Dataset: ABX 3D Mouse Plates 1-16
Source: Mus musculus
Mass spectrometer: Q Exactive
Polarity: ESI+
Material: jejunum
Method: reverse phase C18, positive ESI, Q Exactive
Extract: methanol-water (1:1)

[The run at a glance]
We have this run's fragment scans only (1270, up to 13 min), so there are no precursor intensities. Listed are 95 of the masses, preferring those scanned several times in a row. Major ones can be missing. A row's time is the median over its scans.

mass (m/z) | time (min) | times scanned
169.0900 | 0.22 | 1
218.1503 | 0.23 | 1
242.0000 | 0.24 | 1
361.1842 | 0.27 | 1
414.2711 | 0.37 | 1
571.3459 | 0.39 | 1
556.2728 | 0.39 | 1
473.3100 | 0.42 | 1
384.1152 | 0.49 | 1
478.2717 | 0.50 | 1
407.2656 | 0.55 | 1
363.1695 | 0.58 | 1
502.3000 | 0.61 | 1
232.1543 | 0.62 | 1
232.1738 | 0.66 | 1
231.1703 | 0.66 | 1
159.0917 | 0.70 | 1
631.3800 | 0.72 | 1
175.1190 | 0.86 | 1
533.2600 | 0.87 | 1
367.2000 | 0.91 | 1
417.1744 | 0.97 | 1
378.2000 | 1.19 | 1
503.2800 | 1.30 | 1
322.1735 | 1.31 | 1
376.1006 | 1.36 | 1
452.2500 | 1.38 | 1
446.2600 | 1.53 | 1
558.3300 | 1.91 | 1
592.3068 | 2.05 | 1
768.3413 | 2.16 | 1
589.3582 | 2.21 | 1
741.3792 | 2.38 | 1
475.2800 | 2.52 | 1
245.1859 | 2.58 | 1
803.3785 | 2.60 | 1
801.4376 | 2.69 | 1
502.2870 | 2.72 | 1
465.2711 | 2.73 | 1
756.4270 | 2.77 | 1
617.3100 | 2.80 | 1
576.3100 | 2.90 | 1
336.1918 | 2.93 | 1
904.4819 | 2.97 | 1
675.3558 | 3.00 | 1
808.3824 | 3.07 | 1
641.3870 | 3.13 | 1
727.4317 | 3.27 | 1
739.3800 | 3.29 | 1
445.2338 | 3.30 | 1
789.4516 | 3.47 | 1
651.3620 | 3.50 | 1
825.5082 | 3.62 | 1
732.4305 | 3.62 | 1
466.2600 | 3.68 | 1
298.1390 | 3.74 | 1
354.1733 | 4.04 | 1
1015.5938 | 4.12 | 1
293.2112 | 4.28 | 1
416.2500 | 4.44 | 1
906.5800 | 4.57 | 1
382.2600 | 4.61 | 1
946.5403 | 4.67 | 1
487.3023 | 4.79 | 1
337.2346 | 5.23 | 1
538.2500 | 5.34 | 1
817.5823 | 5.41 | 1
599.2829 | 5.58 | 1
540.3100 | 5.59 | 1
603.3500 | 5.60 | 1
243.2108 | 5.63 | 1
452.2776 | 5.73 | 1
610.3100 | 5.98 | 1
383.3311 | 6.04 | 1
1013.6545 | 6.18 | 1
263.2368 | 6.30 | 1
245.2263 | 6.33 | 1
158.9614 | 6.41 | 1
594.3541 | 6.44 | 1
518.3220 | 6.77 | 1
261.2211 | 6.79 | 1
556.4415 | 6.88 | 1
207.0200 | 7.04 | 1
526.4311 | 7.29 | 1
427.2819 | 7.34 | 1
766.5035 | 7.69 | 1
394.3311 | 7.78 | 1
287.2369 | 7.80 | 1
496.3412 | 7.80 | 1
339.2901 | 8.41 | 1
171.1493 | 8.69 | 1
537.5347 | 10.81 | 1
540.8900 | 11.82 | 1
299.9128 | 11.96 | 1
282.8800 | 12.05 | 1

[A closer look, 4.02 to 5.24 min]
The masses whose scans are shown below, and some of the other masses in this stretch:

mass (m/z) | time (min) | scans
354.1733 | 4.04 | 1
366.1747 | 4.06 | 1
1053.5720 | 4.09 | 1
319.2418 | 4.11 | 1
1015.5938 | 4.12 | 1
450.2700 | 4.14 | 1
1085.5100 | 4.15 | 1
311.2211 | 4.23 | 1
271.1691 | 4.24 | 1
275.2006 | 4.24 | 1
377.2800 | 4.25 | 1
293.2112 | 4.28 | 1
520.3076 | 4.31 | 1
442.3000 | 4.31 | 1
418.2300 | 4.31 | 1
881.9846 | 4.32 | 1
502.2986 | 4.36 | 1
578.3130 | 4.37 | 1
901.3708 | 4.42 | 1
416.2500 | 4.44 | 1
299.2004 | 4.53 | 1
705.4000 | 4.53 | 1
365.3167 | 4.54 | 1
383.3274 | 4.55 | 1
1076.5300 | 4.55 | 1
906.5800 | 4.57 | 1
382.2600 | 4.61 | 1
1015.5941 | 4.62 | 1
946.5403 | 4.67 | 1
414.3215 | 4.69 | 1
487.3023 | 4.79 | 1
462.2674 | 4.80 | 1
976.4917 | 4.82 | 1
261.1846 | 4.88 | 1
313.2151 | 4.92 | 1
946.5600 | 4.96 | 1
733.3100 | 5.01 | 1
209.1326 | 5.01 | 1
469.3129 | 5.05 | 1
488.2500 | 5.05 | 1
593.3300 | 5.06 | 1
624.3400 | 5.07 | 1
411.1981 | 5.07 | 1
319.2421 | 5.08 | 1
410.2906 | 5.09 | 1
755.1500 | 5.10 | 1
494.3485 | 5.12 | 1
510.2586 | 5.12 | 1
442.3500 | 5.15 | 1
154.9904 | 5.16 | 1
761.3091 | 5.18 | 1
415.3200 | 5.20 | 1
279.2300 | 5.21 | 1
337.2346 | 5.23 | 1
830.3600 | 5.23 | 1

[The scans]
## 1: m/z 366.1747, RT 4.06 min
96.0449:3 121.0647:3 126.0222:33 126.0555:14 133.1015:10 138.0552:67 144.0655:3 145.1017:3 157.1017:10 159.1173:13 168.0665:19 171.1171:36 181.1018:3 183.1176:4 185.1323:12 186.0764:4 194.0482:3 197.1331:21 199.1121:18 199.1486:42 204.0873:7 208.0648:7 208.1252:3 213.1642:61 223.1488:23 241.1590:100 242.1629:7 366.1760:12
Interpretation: Fragments with one fitting formula: 171.1171 C13H15+, 159.1173 C12H15+, 157.1017 C12H13+, 138.0552 C7H8NO2+, 133.1015 C10H13+, 126.0555 C6H8NO2+. Tentative formulas, best first: C19H28NO4S+ 0.09.

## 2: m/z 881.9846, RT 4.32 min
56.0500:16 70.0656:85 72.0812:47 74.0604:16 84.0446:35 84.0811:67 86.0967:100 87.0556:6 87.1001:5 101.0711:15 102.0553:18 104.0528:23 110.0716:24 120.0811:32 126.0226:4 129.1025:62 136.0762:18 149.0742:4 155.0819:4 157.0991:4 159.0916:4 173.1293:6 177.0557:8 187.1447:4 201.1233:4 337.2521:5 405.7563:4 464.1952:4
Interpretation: Fragments with one fitting formula: 136.0762 C8H10NO+, 120.0811 C8H10N+, 110.0716 C5H8N3+, 102.0553 C4H8NO2+, 101.0711 C4H9N2O+, 87.0556 C3H7N2O+, 86.0967 C5H12N+, 84.0811 C5H10N+, 84.0446 C4H6NO+, 74.0604 C3H8NO+, 72.0812 C4H10N+, 70.0656 C4H8N+, 56.0500 C3H6N+. Commonly read as 136.0762 (tyrosine immonium), 120.0811 (phenylalanine immonium), 110.0716 (histidine immonium), though other structures fit.

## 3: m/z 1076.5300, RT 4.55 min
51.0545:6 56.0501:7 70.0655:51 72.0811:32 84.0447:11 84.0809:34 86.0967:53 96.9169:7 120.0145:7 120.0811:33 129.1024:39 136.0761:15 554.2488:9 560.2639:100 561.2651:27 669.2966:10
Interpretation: Fragments with one fitting formula: 136.0761 C8H10NO+, 120.0811 C8H10N+, 86.0967 C5H12N+, 84.0809 C5H10N+, 84.0447 C4H6NO+, 72.0811 C4H10N+, 70.0655 C4H8N+, 56.0501 C3H6N+. Commonly read as 120.0811 (phenylalanine immonium), 86.0967 (leucine or isoleucine immonium), 84.0809 (lysine or pipecolate immonium), though other structures fit.

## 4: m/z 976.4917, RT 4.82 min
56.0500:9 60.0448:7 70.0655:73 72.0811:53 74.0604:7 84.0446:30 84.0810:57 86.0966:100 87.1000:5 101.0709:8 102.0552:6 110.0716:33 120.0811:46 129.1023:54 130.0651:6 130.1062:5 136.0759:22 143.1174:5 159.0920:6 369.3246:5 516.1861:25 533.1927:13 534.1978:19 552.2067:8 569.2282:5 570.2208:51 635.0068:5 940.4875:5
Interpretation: Fragments with one fitting formula: 159.0920 C10H11N2+, 136.0759 C8H10NO+, 130.0651 C9H8N+, 120.0811 C8H10N+, 110.0716 C5H8N3+, 102.0552 C4H8NO2+, 101.0709 C4H9N2O+, 86.0966 C5H12N+, 84.0810 C5H10N+, 84.0446 C4H6NO+, 74.0604 C3H8NO+, 72.0811 C4H10N+, 70.0655 C4H8N+, 60.0448 C2H6NO+, 56.0500 C3H6N+. Commonly read as 136.0759 (tyrosine immonium), 120.0811 (phenylalanine immonium), 110.0716 (histidine immonium), though other structures fit.

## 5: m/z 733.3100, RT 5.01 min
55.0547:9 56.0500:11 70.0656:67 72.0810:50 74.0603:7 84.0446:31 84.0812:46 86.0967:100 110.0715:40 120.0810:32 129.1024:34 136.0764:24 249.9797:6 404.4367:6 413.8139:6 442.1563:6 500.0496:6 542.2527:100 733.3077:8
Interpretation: Fragments with one fitting formula: 136.0764 C8H10NO+, 120.0810 C8H10N+, 110.0715 C5H8N3+, 86.0967 C5H12N+, 84.0812 C5H10N+, 84.0446 C4H6NO+, 74.0603 C3H8NO+, 72.0810 C4H10N+, 70.0656 C4H8N+, 56.0500 C3H6N+, 55.0547 C4H7+. Commonly read as 136.0764 (tyrosine immonium), 120.0810 (phenylalanine immonium), 110.0715 (histidine immonium), though other structures fit. Tentative formulas, best first: C39H49N4O6S2+ 0.13.

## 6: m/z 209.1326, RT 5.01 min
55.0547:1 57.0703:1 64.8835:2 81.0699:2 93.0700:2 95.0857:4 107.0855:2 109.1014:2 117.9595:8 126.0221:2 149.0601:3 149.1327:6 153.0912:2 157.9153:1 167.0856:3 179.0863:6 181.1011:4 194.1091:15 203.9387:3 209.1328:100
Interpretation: Tentative composition C16H17+.
Assigned peaks: 55.0547 = C4H7+; 57.0703 = C4H9+; 81.0699 = C6H9+; 93.0700 = C7H9+; 95.0857 = C7H11+; 107.0855 = C8H11+; 109.1014 = C8H13+; 167.0856 = C13H11+; 179.0863 = C14H11+; 181.1011 = C14H13+; 194.1091 = C15H14+•; 209.1328 = C16H17+ (precursor)

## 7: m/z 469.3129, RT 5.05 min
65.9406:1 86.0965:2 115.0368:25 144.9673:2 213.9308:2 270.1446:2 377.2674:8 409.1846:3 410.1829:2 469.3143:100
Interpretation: Fragments with one fitting formula: 86.0965 C5H12N+. Tentative formulas, best first: C24H46NaO7+ 0.09.

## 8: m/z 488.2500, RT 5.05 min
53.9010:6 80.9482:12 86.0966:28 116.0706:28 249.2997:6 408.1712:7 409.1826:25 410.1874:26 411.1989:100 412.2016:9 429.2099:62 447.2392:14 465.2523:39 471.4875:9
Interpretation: Fragments with one fitting formula: 116.0706 C5H10NO2+, 86.0966 C5H12N+. Commonly read as 86.0966 (leucine or isoleucine immonium), though other structures fit.

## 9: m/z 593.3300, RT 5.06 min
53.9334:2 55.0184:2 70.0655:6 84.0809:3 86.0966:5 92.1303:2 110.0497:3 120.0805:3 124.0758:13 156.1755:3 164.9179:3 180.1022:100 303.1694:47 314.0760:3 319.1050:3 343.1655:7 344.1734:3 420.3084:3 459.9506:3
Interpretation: [M+H]+ of C33H44N4O6; best candidate, uncertain: Urobilinogen, CCC1=C(C)C(Cc2[nH]c(Cc3[nH]c(CC4NC(=O)C(C)=C4CC)c(C)c3CCC(=O)O)c(CCC(=O)O)c2C)NC1=O.
Chance of each structure for C33H44N4O6 [M+H]+: Urobilinogen, CCC1=C(C)C(Cc2[nH]c(Cc3[nH]c(CC4NC(=O)C(C)=C4CC)c(C)c3CCC(=O)O)c(CCC(=O)O)c2C)NC1=O (0.68); CCC1=C(C)C(Cc2[nH]c(Cc3[nH]c(CC4NC(=O)C(CC)=C4C)c(C)c3CCC(=O)O)c(CCC(=O)O)c2C)NC1=O (0.06); other (0.26)
Assigned peaks: 70.0655 = C4H8N+; 86.0966 = C5H12N+; 124.0758 = C7H10NO+; 180.1022 = C10H14NO2+; 343.1655 = C19H23N2O4+

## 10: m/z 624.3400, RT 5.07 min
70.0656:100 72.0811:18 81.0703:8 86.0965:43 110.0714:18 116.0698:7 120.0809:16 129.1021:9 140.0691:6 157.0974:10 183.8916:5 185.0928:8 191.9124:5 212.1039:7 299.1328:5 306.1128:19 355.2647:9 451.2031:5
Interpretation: Fragments with one fitting formula: 157.0974 C7H13N2O2+, 120.0809 C8H10N+, 110.0714 C5H8N3+, 86.0965 C5H12N+, 81.0703 C6H9+, 72.0811 C4H10N+, 70.0656 C4H8N+. Commonly read as 120.0809 (phenylalanine immonium), 110.0714 (histidine immonium), 86.0965 (leucine or isoleucine immonium), though other structures fit.

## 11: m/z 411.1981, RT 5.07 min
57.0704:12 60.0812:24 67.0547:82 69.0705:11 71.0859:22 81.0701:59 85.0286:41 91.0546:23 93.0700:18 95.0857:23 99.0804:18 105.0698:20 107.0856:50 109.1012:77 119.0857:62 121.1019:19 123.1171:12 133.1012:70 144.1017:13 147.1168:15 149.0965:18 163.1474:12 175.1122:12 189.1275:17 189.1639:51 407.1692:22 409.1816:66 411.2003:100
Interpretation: Fragments with one fitting formula: 149.0965 C10H13O+, 147.1168 C11H15+, 133.1012 C10H13+, 123.1171 C9H15+, 121.1019 C9H13+, 119.0857 C9H11+, 109.1012 C8H13+, 107.0856 C8H11+, 105.0698 C8H9+, 99.0804 C6H11O+, 95.0857 C7H11+, 93.0700 C7H9+, 91.0546 C7H7+, 85.0286 C4H5O2+, 81.0701 C6H9+, 71.0859 C5H11+, 69.0705 C5H9+, 67.0547 C5H7+, 60.0812 C3H10N+, 57.0704 C4H9+. Commonly read as 91.0546 (benzyl or tropylium), 85.0286 (the acylcarnitine marker), though other structures fit. Tentative formulas, best first: C16H31N2O10+ 0.25.

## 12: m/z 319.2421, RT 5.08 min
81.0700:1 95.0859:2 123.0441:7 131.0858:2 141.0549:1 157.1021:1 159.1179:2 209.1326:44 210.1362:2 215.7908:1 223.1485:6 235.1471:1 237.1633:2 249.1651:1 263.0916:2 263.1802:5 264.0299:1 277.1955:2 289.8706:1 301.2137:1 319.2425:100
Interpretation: Tentative composition C24H31+.
Assigned peaks: 95.0859 = C7H11+; 159.1179 = C12H15+; 209.1326 = C16H17+; 223.1485 = C17H19+; 263.1802 = C20H23+; 319.2425 = C24H31+ (precursor)

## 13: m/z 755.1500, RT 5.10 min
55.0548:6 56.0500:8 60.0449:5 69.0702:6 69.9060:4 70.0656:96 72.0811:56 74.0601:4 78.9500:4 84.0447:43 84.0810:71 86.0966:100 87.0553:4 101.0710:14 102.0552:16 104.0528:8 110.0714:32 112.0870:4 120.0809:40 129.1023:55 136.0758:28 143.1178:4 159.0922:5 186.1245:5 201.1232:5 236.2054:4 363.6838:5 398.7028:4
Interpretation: Fragments with one fitting formula: 136.0758 C8H10NO+, 120.0809 C8H10N+, 110.0714 C5H8N3+, 102.0552 C4H8NO2+, 101.0710 C4H9N2O+, 86.0966 C5H12N+, 84.0810 C5H10N+, 84.0447 C4H6NO+, 72.0811 C4H10N+, 70.0656 C4H8N+, 69.0702 C5H9+, 60.0449 C2H6NO+, 56.0500 C3H6N+, 55.0548 C4H7+. Commonly read as 136.0758 (tyrosine immonium), 120.0809 (phenylalanine immonium), 110.0714 (histidine immonium), though other structures fit.

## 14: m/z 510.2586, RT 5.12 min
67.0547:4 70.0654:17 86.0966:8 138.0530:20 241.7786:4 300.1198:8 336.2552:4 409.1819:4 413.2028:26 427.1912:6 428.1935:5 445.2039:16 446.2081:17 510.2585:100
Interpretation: Tentative composition C26H37N3NaO6+. This scan alone may not settle the call.

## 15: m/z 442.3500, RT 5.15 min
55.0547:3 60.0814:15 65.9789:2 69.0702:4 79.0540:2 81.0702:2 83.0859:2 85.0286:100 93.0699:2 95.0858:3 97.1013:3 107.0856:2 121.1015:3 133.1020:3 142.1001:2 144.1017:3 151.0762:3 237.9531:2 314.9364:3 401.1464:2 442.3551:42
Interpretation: Fragments with one fitting formula: 85.0286 C4H5O2+, 60.0814 C3H10N+. Commonly read as 85.0286 (the acylcarnitine marker), though other structures fit.

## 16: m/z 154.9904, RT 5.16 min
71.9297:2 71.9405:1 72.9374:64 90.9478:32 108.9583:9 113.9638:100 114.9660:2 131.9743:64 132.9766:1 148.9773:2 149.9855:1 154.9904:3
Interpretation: Likely inorganic or metal-containing ion.

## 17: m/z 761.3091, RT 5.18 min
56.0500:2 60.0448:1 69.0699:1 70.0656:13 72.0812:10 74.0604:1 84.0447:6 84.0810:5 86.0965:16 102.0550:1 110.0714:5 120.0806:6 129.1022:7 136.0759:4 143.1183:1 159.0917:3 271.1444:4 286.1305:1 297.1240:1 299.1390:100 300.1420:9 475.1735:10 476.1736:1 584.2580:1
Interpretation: Fragments with one fitting formula: 120.0806 C8H10N+, 86.0965 C5H12N+, 84.0810 C5H10N+, 84.0447 C4H6NO+, 72.0812 C4H10N+, 70.0656 C4H8N+. Commonly read as 86.0965 (leucine or isoleucine immonium), though other structures fit.

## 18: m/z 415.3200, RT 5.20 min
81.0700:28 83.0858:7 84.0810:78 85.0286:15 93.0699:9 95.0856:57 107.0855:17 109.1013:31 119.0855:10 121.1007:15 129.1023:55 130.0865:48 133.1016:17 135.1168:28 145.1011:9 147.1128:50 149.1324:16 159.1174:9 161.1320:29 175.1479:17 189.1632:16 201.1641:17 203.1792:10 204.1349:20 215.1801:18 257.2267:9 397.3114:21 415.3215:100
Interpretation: Fragments with one fitting formula: 159.1174 C12H15+, 149.1324 C11H17+, 147.1128 C6H15N2O2+, 145.1011 C11H13+, 135.1168 C10H15+, 133.1016 C10H13+, 130.0865 C6H12NO2+, 119.0855 C9H11+, 109.1013 C8H13+, 107.0855 C8H11+, 95.0856 C7H11+, 93.0699 C7H9+, 85.0286 C4H5O2+, 84.0810 C5H10N+, 83.0858 C6H11+, 81.0700 C6H9+. Commonly read as 84.0810 (lysine or pipecolate immonium), though other structures fit.

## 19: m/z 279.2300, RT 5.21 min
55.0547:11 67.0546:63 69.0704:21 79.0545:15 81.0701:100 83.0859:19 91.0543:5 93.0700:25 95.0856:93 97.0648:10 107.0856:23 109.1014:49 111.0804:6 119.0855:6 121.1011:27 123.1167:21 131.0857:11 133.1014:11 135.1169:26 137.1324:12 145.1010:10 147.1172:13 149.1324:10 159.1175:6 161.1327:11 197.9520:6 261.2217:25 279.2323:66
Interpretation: Fragments with one fitting formula: 149.1324 C11H17+, 137.1324 C10H17+, 135.1169 C10H15+, 123.1167 C9H15+, 121.1011 C9H13+, 119.0855 C9H11+, 111.0804 C7H11O+, 107.0856 C8H11+, 97.0648 C6H9O+, 95.0856 C7H11+, 93.0700 C7H9+, 91.0543 C7H7+, 83.0859 C6H11+, 79.0545 C6H7+, 69.0704 C5H9+, 67.0546 C5H7+, 55.0547 C4H7+. Tentative formulas, best first: C16H32NaO2+ 0.09.

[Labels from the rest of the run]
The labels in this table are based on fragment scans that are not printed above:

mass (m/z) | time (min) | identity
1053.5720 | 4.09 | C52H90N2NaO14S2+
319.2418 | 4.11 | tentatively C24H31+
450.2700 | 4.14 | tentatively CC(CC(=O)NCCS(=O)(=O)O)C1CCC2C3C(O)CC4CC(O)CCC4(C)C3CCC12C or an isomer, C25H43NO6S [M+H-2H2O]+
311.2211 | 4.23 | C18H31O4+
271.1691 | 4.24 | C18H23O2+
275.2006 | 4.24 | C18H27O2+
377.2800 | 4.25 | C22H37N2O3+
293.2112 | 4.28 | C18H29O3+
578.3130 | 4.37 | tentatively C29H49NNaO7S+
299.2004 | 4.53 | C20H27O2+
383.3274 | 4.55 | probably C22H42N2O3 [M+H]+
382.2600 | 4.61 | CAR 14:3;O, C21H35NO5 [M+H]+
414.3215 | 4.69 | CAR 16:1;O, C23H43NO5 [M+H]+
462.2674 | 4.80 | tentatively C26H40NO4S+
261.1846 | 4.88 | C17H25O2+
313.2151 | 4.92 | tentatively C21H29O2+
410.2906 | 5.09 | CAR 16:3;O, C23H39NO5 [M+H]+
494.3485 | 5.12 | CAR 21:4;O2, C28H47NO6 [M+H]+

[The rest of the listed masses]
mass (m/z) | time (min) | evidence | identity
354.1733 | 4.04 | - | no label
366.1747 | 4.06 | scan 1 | no label
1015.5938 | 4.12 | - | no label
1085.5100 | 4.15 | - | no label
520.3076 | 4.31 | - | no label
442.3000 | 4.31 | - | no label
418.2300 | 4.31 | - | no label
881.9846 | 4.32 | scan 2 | no label
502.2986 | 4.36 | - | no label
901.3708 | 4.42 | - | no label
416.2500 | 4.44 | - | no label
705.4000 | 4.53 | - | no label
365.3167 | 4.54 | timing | probably [M+H-H2O]+ of the molecule that gives 383.3274 (C22H42N2O3)
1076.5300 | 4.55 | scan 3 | no label
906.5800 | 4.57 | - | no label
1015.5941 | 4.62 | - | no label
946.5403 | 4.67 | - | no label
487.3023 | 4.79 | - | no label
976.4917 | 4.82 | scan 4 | no label
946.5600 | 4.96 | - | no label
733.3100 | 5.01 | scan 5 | no label
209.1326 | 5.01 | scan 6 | tentatively C16H17+
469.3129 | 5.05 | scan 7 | no label
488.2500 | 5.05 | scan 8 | no label
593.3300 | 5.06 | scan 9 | tentatively Urobilinogen, C33H44N4O6 [M+H]+
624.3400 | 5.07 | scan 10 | no label
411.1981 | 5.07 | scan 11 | no label
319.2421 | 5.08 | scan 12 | tentatively C24H31+
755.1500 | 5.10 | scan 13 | no label
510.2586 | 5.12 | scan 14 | tentatively C26H37N3NaO6+
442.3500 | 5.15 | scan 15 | no label
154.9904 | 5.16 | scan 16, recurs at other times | probably an inorganic or metal-containing ion (perhaps background, or a peak's tail)
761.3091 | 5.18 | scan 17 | no label
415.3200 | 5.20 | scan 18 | no label
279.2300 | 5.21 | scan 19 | no label
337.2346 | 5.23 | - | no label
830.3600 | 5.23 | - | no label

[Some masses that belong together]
- At 4.55 min, 2 masses probably come from one molecule, C22H42N2O3: 383.3274 [M+H]+ and 365.3167 [M+H-H2O]+.